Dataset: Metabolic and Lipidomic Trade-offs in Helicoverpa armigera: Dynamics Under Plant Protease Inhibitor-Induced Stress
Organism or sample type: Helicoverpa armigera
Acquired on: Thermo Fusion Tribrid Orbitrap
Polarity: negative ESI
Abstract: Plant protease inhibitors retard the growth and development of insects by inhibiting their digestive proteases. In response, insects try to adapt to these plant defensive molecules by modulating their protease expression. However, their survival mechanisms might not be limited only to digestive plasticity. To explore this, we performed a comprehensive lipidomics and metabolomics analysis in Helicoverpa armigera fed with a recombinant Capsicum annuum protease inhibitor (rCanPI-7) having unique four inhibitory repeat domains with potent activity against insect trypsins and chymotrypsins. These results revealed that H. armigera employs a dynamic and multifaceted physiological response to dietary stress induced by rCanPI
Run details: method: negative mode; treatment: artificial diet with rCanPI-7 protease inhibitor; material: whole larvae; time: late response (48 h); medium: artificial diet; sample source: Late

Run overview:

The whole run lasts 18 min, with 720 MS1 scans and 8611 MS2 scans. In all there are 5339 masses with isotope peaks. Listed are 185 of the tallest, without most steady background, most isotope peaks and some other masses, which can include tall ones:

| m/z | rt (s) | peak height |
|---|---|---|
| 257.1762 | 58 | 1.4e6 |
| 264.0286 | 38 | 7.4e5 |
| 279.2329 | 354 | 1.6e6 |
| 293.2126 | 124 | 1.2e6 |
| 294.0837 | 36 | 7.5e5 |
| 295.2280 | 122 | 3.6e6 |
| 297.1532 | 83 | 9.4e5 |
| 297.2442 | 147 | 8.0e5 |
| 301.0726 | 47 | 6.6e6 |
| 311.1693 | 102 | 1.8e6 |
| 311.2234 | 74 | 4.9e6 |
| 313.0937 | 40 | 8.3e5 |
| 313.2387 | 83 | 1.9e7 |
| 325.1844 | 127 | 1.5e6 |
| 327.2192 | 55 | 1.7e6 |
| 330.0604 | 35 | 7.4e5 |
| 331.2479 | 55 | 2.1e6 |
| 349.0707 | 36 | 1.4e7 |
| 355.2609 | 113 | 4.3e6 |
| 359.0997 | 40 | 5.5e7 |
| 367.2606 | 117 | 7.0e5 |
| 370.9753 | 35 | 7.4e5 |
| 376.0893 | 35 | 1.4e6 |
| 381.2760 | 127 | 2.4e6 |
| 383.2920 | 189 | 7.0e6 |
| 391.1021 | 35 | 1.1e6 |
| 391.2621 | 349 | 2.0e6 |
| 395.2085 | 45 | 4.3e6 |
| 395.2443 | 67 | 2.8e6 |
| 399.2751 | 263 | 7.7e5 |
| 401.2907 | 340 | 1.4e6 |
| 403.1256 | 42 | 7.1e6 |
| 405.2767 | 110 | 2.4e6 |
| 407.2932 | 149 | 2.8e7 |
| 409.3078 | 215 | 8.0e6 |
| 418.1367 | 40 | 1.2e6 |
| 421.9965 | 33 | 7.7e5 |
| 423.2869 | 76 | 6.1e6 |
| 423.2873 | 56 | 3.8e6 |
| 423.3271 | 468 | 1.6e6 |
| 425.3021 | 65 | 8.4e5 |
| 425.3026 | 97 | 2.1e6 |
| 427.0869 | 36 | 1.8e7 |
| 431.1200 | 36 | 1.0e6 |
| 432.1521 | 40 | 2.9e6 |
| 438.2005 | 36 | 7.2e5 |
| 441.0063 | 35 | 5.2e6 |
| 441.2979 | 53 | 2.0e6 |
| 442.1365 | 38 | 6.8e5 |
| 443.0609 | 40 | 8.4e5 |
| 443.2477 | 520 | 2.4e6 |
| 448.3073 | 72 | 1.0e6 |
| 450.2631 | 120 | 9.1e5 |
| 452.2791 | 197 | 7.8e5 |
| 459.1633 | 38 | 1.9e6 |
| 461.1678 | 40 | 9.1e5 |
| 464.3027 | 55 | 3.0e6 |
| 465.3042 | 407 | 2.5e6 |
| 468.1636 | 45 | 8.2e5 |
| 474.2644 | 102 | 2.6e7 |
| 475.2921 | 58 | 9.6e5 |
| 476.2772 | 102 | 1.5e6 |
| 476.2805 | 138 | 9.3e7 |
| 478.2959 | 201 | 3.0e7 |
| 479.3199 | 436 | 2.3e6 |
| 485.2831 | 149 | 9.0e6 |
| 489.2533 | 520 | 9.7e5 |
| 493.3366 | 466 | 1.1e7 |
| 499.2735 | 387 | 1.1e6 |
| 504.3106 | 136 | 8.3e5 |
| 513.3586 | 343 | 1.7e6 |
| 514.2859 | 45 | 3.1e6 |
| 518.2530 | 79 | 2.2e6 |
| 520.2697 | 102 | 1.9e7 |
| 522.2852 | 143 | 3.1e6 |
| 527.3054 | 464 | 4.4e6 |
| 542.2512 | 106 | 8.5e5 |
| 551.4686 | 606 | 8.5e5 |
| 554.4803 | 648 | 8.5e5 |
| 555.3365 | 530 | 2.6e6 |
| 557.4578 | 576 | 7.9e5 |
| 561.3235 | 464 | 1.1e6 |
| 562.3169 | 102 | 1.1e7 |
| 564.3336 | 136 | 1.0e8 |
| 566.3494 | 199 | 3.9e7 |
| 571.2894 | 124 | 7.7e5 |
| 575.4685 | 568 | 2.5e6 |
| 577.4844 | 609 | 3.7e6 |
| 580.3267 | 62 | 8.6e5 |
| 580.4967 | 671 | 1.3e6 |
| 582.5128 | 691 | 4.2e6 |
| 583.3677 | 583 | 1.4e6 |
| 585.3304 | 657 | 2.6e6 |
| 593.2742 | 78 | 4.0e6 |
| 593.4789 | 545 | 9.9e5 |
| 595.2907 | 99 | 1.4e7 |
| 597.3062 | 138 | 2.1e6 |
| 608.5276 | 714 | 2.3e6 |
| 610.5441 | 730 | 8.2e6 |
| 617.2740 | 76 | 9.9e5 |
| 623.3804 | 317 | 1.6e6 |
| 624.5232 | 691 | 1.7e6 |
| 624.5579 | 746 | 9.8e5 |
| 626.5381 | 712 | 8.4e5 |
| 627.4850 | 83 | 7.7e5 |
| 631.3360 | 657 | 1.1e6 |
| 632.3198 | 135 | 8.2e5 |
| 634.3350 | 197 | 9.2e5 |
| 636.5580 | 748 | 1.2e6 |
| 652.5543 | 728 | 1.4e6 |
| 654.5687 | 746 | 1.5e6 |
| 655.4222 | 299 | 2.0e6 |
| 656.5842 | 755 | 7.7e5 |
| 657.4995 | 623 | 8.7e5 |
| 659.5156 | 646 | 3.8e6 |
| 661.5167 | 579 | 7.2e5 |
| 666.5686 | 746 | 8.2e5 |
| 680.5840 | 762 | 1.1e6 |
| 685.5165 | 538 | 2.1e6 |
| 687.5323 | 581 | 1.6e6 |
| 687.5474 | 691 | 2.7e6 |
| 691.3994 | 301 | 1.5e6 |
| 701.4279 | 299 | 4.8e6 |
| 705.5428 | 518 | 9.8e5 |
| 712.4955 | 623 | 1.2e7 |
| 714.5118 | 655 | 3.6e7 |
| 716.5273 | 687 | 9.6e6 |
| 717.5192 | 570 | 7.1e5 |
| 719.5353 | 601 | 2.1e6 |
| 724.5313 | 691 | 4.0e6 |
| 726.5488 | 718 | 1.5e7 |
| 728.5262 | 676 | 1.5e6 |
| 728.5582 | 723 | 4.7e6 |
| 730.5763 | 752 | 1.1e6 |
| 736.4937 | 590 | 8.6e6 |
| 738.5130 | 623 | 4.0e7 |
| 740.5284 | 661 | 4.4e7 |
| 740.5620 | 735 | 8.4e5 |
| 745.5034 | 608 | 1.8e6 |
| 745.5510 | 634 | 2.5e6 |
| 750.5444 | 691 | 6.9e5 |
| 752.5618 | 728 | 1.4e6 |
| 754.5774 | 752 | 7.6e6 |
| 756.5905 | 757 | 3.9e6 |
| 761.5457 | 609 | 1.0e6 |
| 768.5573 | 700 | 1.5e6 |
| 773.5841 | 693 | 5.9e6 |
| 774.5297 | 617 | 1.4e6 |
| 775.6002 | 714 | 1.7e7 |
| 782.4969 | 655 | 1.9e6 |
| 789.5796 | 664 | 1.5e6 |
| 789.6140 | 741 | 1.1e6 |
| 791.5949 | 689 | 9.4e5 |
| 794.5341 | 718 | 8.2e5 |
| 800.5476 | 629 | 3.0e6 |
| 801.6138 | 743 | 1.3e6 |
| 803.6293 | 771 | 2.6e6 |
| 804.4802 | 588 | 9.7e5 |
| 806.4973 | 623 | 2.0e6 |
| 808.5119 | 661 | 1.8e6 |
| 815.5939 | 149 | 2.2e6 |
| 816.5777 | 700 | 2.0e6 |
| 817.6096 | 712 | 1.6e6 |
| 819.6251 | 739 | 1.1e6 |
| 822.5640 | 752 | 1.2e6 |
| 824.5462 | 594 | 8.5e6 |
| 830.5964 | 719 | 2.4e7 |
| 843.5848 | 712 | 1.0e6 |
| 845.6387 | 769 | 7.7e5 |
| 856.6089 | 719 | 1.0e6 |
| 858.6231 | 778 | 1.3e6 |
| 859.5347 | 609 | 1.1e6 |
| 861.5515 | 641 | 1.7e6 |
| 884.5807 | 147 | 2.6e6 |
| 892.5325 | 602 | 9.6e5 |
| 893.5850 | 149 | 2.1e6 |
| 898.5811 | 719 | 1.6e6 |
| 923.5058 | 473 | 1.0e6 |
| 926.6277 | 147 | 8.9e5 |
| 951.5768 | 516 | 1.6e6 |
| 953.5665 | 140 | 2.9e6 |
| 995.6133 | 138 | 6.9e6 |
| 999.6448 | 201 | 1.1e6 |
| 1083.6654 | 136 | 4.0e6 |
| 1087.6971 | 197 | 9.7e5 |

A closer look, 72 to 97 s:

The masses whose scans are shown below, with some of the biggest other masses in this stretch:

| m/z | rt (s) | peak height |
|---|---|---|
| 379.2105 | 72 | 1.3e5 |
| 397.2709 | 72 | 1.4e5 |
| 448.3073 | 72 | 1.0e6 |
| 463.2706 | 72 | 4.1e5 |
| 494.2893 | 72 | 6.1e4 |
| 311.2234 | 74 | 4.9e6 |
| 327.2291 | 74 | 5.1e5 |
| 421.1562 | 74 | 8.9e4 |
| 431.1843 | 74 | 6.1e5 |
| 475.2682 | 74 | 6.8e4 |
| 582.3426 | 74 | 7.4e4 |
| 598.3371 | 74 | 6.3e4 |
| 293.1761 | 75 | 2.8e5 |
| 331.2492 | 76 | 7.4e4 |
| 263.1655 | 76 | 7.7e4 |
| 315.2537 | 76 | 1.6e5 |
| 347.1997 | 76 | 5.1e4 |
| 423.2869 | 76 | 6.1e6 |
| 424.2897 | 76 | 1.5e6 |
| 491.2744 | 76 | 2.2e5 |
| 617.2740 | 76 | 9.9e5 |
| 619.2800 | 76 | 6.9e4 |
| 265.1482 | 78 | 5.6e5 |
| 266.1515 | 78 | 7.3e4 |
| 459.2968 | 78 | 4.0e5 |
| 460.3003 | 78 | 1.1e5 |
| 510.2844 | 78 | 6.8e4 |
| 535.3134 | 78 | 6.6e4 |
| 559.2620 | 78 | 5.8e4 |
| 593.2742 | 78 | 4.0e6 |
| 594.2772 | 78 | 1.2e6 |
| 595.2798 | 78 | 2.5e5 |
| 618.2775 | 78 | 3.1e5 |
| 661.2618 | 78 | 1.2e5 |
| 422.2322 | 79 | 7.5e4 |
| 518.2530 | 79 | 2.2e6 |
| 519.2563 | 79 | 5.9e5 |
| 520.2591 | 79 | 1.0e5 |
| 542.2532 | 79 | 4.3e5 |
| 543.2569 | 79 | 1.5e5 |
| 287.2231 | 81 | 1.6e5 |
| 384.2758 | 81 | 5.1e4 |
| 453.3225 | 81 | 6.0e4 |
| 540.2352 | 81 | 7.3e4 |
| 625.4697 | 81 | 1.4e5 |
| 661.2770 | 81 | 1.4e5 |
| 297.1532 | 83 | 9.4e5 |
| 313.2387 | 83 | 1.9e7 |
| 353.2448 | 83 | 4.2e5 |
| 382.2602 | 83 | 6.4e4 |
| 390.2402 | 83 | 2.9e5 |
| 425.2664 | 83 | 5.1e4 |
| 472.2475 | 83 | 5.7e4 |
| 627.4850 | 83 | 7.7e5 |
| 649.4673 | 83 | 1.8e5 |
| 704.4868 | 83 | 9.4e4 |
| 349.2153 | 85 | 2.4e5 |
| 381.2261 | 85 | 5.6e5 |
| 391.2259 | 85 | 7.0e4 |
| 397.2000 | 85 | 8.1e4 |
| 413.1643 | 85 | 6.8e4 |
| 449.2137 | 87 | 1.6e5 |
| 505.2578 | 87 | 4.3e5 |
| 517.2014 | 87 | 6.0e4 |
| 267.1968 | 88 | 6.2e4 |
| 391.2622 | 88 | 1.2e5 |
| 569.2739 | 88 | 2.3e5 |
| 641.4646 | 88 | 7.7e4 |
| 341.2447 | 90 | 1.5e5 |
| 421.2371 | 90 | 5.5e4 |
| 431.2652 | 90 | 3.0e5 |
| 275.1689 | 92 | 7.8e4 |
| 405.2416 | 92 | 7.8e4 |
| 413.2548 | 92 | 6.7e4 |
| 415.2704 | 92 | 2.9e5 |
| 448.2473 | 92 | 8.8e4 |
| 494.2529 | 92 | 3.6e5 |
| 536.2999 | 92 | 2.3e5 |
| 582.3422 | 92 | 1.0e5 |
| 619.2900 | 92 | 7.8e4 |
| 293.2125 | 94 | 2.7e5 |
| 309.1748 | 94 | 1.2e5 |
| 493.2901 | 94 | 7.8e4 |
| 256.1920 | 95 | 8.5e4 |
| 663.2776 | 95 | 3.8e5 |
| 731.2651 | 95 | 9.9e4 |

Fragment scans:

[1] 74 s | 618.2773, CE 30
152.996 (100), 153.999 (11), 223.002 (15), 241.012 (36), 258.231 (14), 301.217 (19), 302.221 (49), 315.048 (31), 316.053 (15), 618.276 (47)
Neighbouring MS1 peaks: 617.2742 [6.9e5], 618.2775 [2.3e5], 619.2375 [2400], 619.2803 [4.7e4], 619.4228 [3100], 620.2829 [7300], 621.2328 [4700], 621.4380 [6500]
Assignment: Composition C29H46O12P-; not identified further. The selected precursor is its M+1 isotope peak.

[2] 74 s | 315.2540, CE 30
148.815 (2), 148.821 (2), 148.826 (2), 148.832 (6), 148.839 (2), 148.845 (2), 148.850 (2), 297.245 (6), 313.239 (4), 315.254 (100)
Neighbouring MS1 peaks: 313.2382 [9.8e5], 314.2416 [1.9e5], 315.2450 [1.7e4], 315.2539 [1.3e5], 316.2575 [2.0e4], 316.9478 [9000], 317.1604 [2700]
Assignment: Composition C18H35O4-; not identified further.

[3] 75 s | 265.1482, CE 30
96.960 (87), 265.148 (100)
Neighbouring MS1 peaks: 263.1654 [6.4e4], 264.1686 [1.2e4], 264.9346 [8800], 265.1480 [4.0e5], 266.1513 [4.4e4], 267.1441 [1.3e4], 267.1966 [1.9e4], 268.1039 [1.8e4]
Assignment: C12H25O4S-; most likely C12H26O4S as [M-H]-. No structure assigned. Likely class: Organic sulfuric acids and derivatives. This scan alone may not settle the call.

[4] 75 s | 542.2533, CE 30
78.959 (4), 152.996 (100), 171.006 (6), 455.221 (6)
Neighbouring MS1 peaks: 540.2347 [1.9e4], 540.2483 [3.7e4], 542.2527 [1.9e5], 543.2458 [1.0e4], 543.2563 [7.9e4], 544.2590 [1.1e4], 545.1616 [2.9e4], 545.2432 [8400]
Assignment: Tentatively the lipid LPS 20:5 (C26H42NO9P, [M-H]-).

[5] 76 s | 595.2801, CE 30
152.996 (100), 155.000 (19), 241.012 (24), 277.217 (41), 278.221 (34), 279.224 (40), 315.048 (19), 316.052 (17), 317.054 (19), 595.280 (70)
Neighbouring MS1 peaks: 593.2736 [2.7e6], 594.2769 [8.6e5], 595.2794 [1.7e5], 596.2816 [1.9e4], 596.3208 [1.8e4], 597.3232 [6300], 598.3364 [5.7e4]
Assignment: Probably LPI 18:3, C27H47O12P, as [M-H]-. The selected precursor is its M+2 isotope peak.

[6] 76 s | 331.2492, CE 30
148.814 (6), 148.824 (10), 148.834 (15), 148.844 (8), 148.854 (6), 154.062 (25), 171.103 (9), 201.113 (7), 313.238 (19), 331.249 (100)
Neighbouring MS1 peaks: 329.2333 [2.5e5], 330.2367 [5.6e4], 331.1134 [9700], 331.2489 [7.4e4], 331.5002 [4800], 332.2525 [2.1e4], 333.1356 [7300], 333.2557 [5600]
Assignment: Neutral losses: H2O to 313.238. Composition C18H35O5-; not identified further. This scan alone may not settle the call.

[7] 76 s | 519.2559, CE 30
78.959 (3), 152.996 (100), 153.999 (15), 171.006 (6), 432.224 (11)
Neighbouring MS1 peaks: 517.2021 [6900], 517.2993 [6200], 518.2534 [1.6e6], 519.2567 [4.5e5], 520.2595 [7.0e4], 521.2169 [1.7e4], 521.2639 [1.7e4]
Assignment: Probably LPS 18:3, C24H42NO9P, as [M-H]-. The selected precursor is its M+1 isotope peak.

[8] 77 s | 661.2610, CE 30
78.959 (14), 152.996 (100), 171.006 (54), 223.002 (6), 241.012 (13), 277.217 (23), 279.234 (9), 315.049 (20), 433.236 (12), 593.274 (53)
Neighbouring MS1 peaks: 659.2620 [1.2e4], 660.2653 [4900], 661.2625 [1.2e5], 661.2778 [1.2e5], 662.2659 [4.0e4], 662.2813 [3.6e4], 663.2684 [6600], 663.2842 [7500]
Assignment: Probably LPI 18:3, C27H47O12P, as [M-H+HCOONa]-. This ion alone may not settle the call. The spectrum may be mixed.

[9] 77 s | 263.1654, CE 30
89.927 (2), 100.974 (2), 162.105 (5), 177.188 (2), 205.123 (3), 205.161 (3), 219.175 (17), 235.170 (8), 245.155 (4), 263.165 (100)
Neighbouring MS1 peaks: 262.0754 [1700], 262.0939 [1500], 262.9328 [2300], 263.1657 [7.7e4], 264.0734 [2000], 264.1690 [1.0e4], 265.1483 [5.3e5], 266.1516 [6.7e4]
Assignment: C16H23O3-; most likely C16H24O3 as [M-H]-. No structure assigned.
Chance of each structure for C16H24O3 [M-H]-:
2-(3,5-ditert-butyl-4-hydroxyphenyl)acetic acid, CC(C)(C)c1cc(CC(=O)O)cc(C(C)(C)C)c1O (0.19)
none of these (0.81)

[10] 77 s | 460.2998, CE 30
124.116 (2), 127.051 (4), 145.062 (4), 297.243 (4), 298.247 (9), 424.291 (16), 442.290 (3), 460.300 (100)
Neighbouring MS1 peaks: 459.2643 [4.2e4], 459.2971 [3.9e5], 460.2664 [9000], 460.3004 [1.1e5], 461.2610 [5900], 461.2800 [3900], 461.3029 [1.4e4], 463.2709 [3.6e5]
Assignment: Neutral losses: H2O to 442.290, C6H10O5 to 298.247. Composition C24H43O8-; not identified further. The selected precursor is its M+1 isotope peak.

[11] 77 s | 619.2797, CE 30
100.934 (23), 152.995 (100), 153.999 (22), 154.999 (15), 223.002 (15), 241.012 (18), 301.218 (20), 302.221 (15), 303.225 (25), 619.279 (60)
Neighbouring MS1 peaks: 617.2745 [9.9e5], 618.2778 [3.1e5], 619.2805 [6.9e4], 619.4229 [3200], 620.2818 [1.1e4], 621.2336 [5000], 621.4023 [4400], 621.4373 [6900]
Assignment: Tentatively the lipid LPI 20:5 (C29H47O12P, [M-H]-). The selected precursor is its M+2 isotope peak.

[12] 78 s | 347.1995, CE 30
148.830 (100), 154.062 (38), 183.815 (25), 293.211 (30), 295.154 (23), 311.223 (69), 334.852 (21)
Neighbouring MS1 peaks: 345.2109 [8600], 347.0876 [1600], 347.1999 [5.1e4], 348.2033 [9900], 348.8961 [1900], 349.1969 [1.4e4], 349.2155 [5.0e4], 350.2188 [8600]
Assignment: Neutral losses: HCl to 311.223. Ion formula probably C18H32ClO4-. This scan alone may not settle the call. Some main peaks are unassigned, so the spectrum may be mixed.

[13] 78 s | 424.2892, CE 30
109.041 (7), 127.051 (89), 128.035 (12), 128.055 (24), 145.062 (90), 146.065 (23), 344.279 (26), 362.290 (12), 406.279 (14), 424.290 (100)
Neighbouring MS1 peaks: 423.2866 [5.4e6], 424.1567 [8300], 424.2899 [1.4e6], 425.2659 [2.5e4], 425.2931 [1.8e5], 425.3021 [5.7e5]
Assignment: Neutral losses: H2O to 406.279. C23H39N2O5-; most likely C23H40N2O5 as [M-H]-. No structure assigned. The selected precursor is its M+1 isotope peak.

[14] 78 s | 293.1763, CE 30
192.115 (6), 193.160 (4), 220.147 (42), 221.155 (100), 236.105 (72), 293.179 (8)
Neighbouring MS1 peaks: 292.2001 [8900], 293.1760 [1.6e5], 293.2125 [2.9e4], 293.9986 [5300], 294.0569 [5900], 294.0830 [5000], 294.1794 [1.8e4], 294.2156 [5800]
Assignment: Candidate ion formulas, none certain: C17H25O4- 0.89. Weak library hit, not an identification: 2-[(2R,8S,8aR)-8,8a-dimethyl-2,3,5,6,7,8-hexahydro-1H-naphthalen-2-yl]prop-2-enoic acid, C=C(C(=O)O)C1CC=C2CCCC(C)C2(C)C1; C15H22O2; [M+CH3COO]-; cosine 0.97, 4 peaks.

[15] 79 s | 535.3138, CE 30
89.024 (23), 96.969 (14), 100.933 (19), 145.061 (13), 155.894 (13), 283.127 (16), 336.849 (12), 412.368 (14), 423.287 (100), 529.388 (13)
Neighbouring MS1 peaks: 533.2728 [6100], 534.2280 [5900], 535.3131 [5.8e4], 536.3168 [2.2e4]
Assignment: No formula scored well. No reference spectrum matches.

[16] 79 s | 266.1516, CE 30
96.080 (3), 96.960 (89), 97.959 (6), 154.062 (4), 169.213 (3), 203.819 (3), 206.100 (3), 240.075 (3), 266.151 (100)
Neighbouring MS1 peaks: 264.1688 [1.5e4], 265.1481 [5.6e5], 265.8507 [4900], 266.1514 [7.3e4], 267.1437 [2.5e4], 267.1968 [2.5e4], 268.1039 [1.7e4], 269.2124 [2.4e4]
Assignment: C12H25O4S-; most likely C12H26O4S as [M-H]-. No structure assigned. The selected precursor is its M+1 isotope peak.

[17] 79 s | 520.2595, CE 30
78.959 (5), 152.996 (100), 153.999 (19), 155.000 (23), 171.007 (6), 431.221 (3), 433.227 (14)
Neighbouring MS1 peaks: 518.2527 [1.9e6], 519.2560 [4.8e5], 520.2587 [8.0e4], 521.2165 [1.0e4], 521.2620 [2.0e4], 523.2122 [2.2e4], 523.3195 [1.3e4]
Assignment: Probably LPS 18:3, C24H42NO9P, as [M-H]-. The selected precursor is its M+2 isotope peak.

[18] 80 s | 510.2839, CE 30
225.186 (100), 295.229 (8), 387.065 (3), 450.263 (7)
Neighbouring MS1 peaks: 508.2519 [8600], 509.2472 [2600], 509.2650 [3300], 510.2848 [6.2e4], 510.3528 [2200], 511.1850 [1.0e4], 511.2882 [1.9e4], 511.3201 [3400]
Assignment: Lipid: LPC 14:1 (C22H44NO7P, [M+HCOO]-).

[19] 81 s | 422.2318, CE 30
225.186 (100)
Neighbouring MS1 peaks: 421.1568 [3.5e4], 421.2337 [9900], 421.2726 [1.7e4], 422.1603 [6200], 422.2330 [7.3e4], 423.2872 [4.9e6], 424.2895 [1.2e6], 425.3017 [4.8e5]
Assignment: [M-H]- of LPE 14:1, C19H38NO7P (rule-based lipid annotation). The chain is known only by its carbons and double bonds.

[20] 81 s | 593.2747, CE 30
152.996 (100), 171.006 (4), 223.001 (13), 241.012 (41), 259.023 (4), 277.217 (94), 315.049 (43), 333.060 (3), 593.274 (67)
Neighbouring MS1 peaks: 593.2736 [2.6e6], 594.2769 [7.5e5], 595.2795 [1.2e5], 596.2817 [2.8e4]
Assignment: Elutes with scan 8, and together they fit one molecule, C27H47O12P, as [M-H+HCOONa]- there and [M-H]- here. LPI 18:3, C27H47O12P, [M-H]-; lysophosphatidylinositol by its class-specific fragments.

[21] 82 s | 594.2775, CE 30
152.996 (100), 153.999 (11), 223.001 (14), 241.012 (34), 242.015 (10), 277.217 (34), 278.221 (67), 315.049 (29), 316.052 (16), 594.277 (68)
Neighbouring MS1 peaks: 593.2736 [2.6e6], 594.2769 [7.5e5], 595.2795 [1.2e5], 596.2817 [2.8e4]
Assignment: Composition C27H46O12P-; not identified further. The selected precursor is its M+1 isotope peak.

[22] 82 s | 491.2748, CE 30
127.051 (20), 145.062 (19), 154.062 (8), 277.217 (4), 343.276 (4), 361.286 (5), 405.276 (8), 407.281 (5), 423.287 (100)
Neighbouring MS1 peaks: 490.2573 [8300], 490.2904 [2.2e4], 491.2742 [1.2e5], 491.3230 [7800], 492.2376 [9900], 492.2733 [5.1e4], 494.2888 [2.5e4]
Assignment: C24H40N2NaO7-; most likely C23H40N2O5 as [M-H+HCOONa]-. No structure assigned. Likely class: Carboxylic acids and derivatives. This ion alone may not settle the call.

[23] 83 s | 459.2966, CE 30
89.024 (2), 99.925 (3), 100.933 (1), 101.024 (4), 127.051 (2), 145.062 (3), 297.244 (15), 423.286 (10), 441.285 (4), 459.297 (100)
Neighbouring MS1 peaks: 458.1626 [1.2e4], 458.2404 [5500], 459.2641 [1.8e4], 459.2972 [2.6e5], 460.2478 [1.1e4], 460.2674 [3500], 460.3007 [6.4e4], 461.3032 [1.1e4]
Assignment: C24H43O8-; most likely C24H44O8 as [M-H]-. No structure assigned.
Chance of each structure for C24H44O8 [M-H]-:
18-hydroxyoctadec-9-enoic acid 18-O-glucoside, O=C(O)CCCCCCCC=CCCCCCCCCOC1OC(CO)C(O)C(O)C1O (0.47)
17-hydroxyoctadec-9-enoic acid 17-O-glucoside, CC(CCCCCCC=CCCCCCCCC(=O)O)OC1OC(CO)C(O)C(O)C1O (0.12)
CCCCCCC(CC=CCCCCCCCC(=O)O)OC1OC(CO)C(O)C(O)C1O (in silico) (0.03)
none of these (0.38)

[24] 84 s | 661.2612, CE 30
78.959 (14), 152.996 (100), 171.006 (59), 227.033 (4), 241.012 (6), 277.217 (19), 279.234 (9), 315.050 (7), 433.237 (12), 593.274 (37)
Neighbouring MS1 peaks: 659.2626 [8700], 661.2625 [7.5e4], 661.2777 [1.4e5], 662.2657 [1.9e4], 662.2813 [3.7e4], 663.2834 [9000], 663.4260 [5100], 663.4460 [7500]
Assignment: Probably LPI 18:3, C27H47O12P, as [M-H+HCOONa]-. This ion alone may not settle the call. The spectrum may be mixed.

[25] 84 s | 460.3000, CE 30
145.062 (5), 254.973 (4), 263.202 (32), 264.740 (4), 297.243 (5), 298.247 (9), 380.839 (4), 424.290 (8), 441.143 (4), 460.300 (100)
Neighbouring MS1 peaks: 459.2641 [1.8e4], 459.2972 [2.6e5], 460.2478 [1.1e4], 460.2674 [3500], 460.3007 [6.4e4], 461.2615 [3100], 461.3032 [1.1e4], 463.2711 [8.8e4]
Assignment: Neutral losses: C6H10O5 to 298.247. Composition C24H43O8-; not identified further. The selected precursor is its M+1 isotope peak.

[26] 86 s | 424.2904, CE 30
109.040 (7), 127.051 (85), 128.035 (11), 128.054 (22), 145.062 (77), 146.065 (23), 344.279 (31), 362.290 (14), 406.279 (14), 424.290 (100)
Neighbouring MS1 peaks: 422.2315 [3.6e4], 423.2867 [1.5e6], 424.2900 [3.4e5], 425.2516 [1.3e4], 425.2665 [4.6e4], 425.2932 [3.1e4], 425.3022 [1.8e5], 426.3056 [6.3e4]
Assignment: Neutral losses: H2O to 406.279. C23H39N2O5-; most likely C23H40N2O5 as [M-H]-. No structure assigned. The selected precursor is its M+1 isotope peak.

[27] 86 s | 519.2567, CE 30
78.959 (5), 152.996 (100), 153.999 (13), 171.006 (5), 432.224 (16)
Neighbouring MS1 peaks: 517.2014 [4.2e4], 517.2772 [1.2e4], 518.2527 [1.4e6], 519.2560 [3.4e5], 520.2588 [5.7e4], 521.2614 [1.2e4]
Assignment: Probably LPS 18:3, C24H42NO9P, as [M-H]-. The selected precursor is its M+1 isotope peak.

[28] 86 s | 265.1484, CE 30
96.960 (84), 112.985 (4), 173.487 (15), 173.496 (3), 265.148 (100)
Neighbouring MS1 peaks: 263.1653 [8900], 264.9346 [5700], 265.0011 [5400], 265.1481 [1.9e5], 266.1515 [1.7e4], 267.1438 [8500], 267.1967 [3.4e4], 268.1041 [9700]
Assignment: [M-H]- of C12H26O4S: Dodecyl sulfate, CCCCCCCCCCCCOS(=O)(=O)O, or an isomer much like it.

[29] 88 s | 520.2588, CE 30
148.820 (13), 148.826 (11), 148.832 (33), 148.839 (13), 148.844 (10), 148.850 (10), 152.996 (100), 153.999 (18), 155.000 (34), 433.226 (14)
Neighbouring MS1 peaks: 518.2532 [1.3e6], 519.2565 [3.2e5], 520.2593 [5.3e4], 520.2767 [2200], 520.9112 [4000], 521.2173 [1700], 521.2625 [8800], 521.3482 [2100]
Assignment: Tentatively the lipid LPS 18:3 (C24H42NO9P, [M-H]-). The selected precursor is its M+2 isotope peak.

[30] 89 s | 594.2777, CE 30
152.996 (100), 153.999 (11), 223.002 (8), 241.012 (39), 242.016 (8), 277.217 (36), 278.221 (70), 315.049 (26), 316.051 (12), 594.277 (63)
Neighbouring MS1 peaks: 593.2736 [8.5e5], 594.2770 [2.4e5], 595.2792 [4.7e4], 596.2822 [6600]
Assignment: Composition C27H46O12P-; not identified further. The selected precursor is its M+1 isotope peak.

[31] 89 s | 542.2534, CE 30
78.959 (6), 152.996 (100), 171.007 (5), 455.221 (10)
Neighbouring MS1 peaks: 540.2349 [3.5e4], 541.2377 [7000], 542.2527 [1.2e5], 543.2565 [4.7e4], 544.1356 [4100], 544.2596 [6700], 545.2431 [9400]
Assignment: Tentatively the lipid LPS 20:5 (C26H42NO9P, [M-H]-).

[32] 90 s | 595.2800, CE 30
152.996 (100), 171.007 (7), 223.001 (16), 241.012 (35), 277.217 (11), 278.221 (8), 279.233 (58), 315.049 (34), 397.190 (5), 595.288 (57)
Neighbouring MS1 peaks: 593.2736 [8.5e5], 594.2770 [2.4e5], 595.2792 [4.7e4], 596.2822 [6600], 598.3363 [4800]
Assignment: Probably LPI 18:3, C27H47O12P, as [M-H]-. The selected precursor is its M+2 isotope peak.

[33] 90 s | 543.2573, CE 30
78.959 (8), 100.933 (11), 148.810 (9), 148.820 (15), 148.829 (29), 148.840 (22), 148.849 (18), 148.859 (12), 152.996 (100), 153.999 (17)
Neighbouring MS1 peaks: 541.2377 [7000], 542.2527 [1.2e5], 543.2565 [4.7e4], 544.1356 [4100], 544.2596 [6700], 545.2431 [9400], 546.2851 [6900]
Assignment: Composition C26H41NO9P-; not identified further. The selected precursor is its M+1 isotope peak.

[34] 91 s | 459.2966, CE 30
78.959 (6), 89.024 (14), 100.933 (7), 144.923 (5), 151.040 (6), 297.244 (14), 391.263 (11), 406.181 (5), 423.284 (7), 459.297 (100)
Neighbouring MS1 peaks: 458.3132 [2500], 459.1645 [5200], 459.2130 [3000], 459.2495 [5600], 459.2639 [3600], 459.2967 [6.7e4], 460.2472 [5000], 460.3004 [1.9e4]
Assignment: Neutral losses: C6H10O5 to 297.244. Ion formula probably C24H43O8-.

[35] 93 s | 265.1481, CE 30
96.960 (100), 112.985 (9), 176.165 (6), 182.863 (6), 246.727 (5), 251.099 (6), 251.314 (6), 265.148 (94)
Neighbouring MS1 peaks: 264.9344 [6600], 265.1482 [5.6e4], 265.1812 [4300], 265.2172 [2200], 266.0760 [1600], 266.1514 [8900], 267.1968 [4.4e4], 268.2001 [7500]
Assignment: [M-H]- of C12H26O4S; a weak lead is Dodecyl sulfate, CCCCCCCCCCCCOS(=O)(=O)O or something close to it.

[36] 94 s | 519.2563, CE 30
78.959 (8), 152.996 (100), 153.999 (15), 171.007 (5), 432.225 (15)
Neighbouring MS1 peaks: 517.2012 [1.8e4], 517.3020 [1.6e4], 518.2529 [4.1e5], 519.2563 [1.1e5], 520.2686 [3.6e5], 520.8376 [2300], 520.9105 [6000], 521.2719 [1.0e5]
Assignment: Probably LPS 18:3, C24H42NO9P, as [M-H]-. The selected precursor is its M+1 isotope peak.

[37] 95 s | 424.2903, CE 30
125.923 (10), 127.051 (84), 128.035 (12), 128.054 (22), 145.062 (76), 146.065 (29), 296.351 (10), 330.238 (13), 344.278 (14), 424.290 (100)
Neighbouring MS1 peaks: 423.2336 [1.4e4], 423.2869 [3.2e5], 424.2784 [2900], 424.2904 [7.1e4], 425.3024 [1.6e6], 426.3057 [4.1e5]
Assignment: C23H39N2O5-; most likely C23H40N2O5 as [M-H]-. No structure assigned. The selected precursor is its M+1 isotope peak.

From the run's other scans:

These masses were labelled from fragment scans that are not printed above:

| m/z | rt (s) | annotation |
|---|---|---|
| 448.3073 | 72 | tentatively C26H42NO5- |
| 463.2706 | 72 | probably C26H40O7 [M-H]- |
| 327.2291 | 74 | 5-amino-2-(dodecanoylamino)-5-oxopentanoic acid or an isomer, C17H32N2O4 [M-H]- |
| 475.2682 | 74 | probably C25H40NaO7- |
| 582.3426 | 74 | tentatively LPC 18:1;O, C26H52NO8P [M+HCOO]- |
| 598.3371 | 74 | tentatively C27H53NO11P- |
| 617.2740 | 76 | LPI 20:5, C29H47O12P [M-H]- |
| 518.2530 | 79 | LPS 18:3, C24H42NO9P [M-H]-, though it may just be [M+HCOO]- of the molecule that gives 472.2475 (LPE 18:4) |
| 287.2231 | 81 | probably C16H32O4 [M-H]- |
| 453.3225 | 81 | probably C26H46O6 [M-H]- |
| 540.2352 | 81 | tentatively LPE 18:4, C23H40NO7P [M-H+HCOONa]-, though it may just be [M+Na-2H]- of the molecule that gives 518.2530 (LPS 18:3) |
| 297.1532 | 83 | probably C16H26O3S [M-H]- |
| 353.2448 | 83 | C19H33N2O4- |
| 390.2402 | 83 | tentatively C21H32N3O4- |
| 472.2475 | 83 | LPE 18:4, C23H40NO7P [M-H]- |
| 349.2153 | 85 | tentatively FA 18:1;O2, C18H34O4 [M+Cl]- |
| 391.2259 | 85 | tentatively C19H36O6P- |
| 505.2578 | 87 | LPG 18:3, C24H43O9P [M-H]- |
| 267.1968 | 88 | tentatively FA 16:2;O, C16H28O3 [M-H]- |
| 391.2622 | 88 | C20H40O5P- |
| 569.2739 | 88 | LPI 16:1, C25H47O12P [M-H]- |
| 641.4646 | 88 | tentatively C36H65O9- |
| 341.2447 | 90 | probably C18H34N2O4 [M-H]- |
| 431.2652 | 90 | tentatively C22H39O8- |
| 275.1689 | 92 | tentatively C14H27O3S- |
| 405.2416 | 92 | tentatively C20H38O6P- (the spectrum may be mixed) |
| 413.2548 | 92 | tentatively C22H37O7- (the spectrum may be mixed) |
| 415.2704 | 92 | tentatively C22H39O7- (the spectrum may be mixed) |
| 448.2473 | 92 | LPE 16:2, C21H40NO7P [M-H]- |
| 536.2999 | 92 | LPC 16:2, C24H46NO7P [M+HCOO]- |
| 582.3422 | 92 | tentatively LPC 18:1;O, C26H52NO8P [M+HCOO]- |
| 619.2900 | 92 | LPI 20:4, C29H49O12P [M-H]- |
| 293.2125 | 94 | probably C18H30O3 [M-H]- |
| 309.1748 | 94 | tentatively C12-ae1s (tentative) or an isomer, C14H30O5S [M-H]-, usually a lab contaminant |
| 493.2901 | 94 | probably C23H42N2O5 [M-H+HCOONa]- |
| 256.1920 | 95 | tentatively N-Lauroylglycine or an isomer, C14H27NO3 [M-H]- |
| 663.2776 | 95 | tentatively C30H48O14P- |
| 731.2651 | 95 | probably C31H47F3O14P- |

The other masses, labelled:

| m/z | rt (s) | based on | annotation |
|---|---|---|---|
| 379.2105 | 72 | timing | probably [M-H+HCOONa]- of the molecule that gives 347.1997 (tentatively C18H32O4) |
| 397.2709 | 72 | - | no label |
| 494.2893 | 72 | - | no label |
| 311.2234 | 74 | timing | probably [M-H]- of the molecule that gives 347.1997 (tentatively C18H32O4) |
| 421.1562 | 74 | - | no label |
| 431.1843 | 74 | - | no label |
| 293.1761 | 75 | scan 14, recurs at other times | no label (perhaps background, or a peak's tail) |
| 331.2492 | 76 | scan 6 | probably C18H35O5- |
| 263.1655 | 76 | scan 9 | probably C16H24O3 [M-H]- |
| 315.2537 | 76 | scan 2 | probably C18H35O4- |
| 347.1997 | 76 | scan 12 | tentatively C18H32ClO4- (the spectrum may be mixed), which with 311.2234 and 379.2105 fits [M+Cl]- of C18H32O4 |
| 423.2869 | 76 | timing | probably [M-H]- of the molecule that gives 491.2744 (C23H40N2O5) |
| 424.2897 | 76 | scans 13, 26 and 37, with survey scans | probably an isotope peak of 423.2869 |
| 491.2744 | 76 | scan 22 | probably C23H40N2O5 [M-H+HCOONa]- |
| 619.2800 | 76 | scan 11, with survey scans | probably an isotope peak of 617.2740 |
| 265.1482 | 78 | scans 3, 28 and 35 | Dodecyl sulfate or an isomer, C12H26O4S [M-H]-, usually a lab contaminant |
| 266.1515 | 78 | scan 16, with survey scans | probably an isotope peak of 265.1482 |
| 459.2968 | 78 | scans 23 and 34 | probably C24H44O8 [M-H]- |
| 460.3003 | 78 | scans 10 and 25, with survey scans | probably an isotope peak of 459.2968 |
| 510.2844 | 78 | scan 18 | LPC 14:1, C22H44NO7P [M+HCOO]- |
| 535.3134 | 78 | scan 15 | no label |
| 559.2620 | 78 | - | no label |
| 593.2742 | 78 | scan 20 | LPI 18:3, C27H47O12P [M-H]- |
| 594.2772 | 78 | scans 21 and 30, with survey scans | probably an isotope peak of 593.2742 |
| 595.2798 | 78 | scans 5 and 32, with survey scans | probably an isotope peak of 593.2742 |
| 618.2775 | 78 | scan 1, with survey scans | probably an isotope peak of 617.2740 |
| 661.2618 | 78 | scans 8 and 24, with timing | probably [M-H+HCOONa]- of the molecule that gives 593.2742 (LPI 18:3) |
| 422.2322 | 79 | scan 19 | LPE 14:1, C19H38NO7P [M-H]- |
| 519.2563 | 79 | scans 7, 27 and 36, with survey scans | probably an isotope peak of 518.2530 |
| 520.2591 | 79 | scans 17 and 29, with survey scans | probably an isotope peak of 518.2530 |
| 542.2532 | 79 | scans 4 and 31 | tentatively LPS 20:5, C26H42NO9P [M-H]- |
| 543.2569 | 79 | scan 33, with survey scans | probably an isotope peak of 542.2532 |
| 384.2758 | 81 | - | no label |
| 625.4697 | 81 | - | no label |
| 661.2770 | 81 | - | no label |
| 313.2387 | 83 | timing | probably [M-H]- of the molecule that gives 349.2153 (tentatively FA 18:1;O2) |
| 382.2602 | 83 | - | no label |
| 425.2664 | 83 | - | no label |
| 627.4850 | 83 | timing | probably [2M-H]- of the molecule that gives 349.2153 (tentatively FA 18:1;O2) |
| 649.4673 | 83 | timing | probably [2M+Na-2H]- of the molecule that gives 349.2153 (tentatively FA 18:1;O2) |
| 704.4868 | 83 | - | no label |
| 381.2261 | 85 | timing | probably [M-H+HCOONa]- of the molecule that gives 349.2153 (tentatively FA 18:1;O2) |
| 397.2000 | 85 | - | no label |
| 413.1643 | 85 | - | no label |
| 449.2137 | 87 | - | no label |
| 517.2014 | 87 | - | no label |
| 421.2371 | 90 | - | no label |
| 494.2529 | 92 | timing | probably [M+HCOO]- of the molecule that gives 448.2473 (LPE 16:2) |

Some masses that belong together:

- At 76 s, 2 masses probably come from one molecule, C23H40N2O5: 491.2744 [M-H+HCOONa]- and 423.2869 [M-H]-.
- At 76 s, 3 masses probably come from one molecule, C18H32O4: 347.1997 [M+Cl]-, 311.2234 [M-H]- and 379.2105 [M-H+HCOONa]-.
- At 78 s, 2 masses probably come from one molecule, LPI 18:3 (C27H47O12P): 593.2742 [M-H]- and 661.2618 [M-H+HCOONa]-.
- At 85 s, 5 masses probably come from one molecule, tentatively FA 18:1;O2 (C18H34O4): 349.2153 [M+Cl]-, 313.2387 [M-H]-, 381.2261 [M-H+HCOONa]-, 627.4850 [2M-H]- and 649.4673 [2M+Na-2H]-.
- At 92 s, 2 masses probably come from one molecule, LPE 16:2 (C21H40NO7P): 448.2473 [M-H]- and 494.2529 [M+HCOO]-.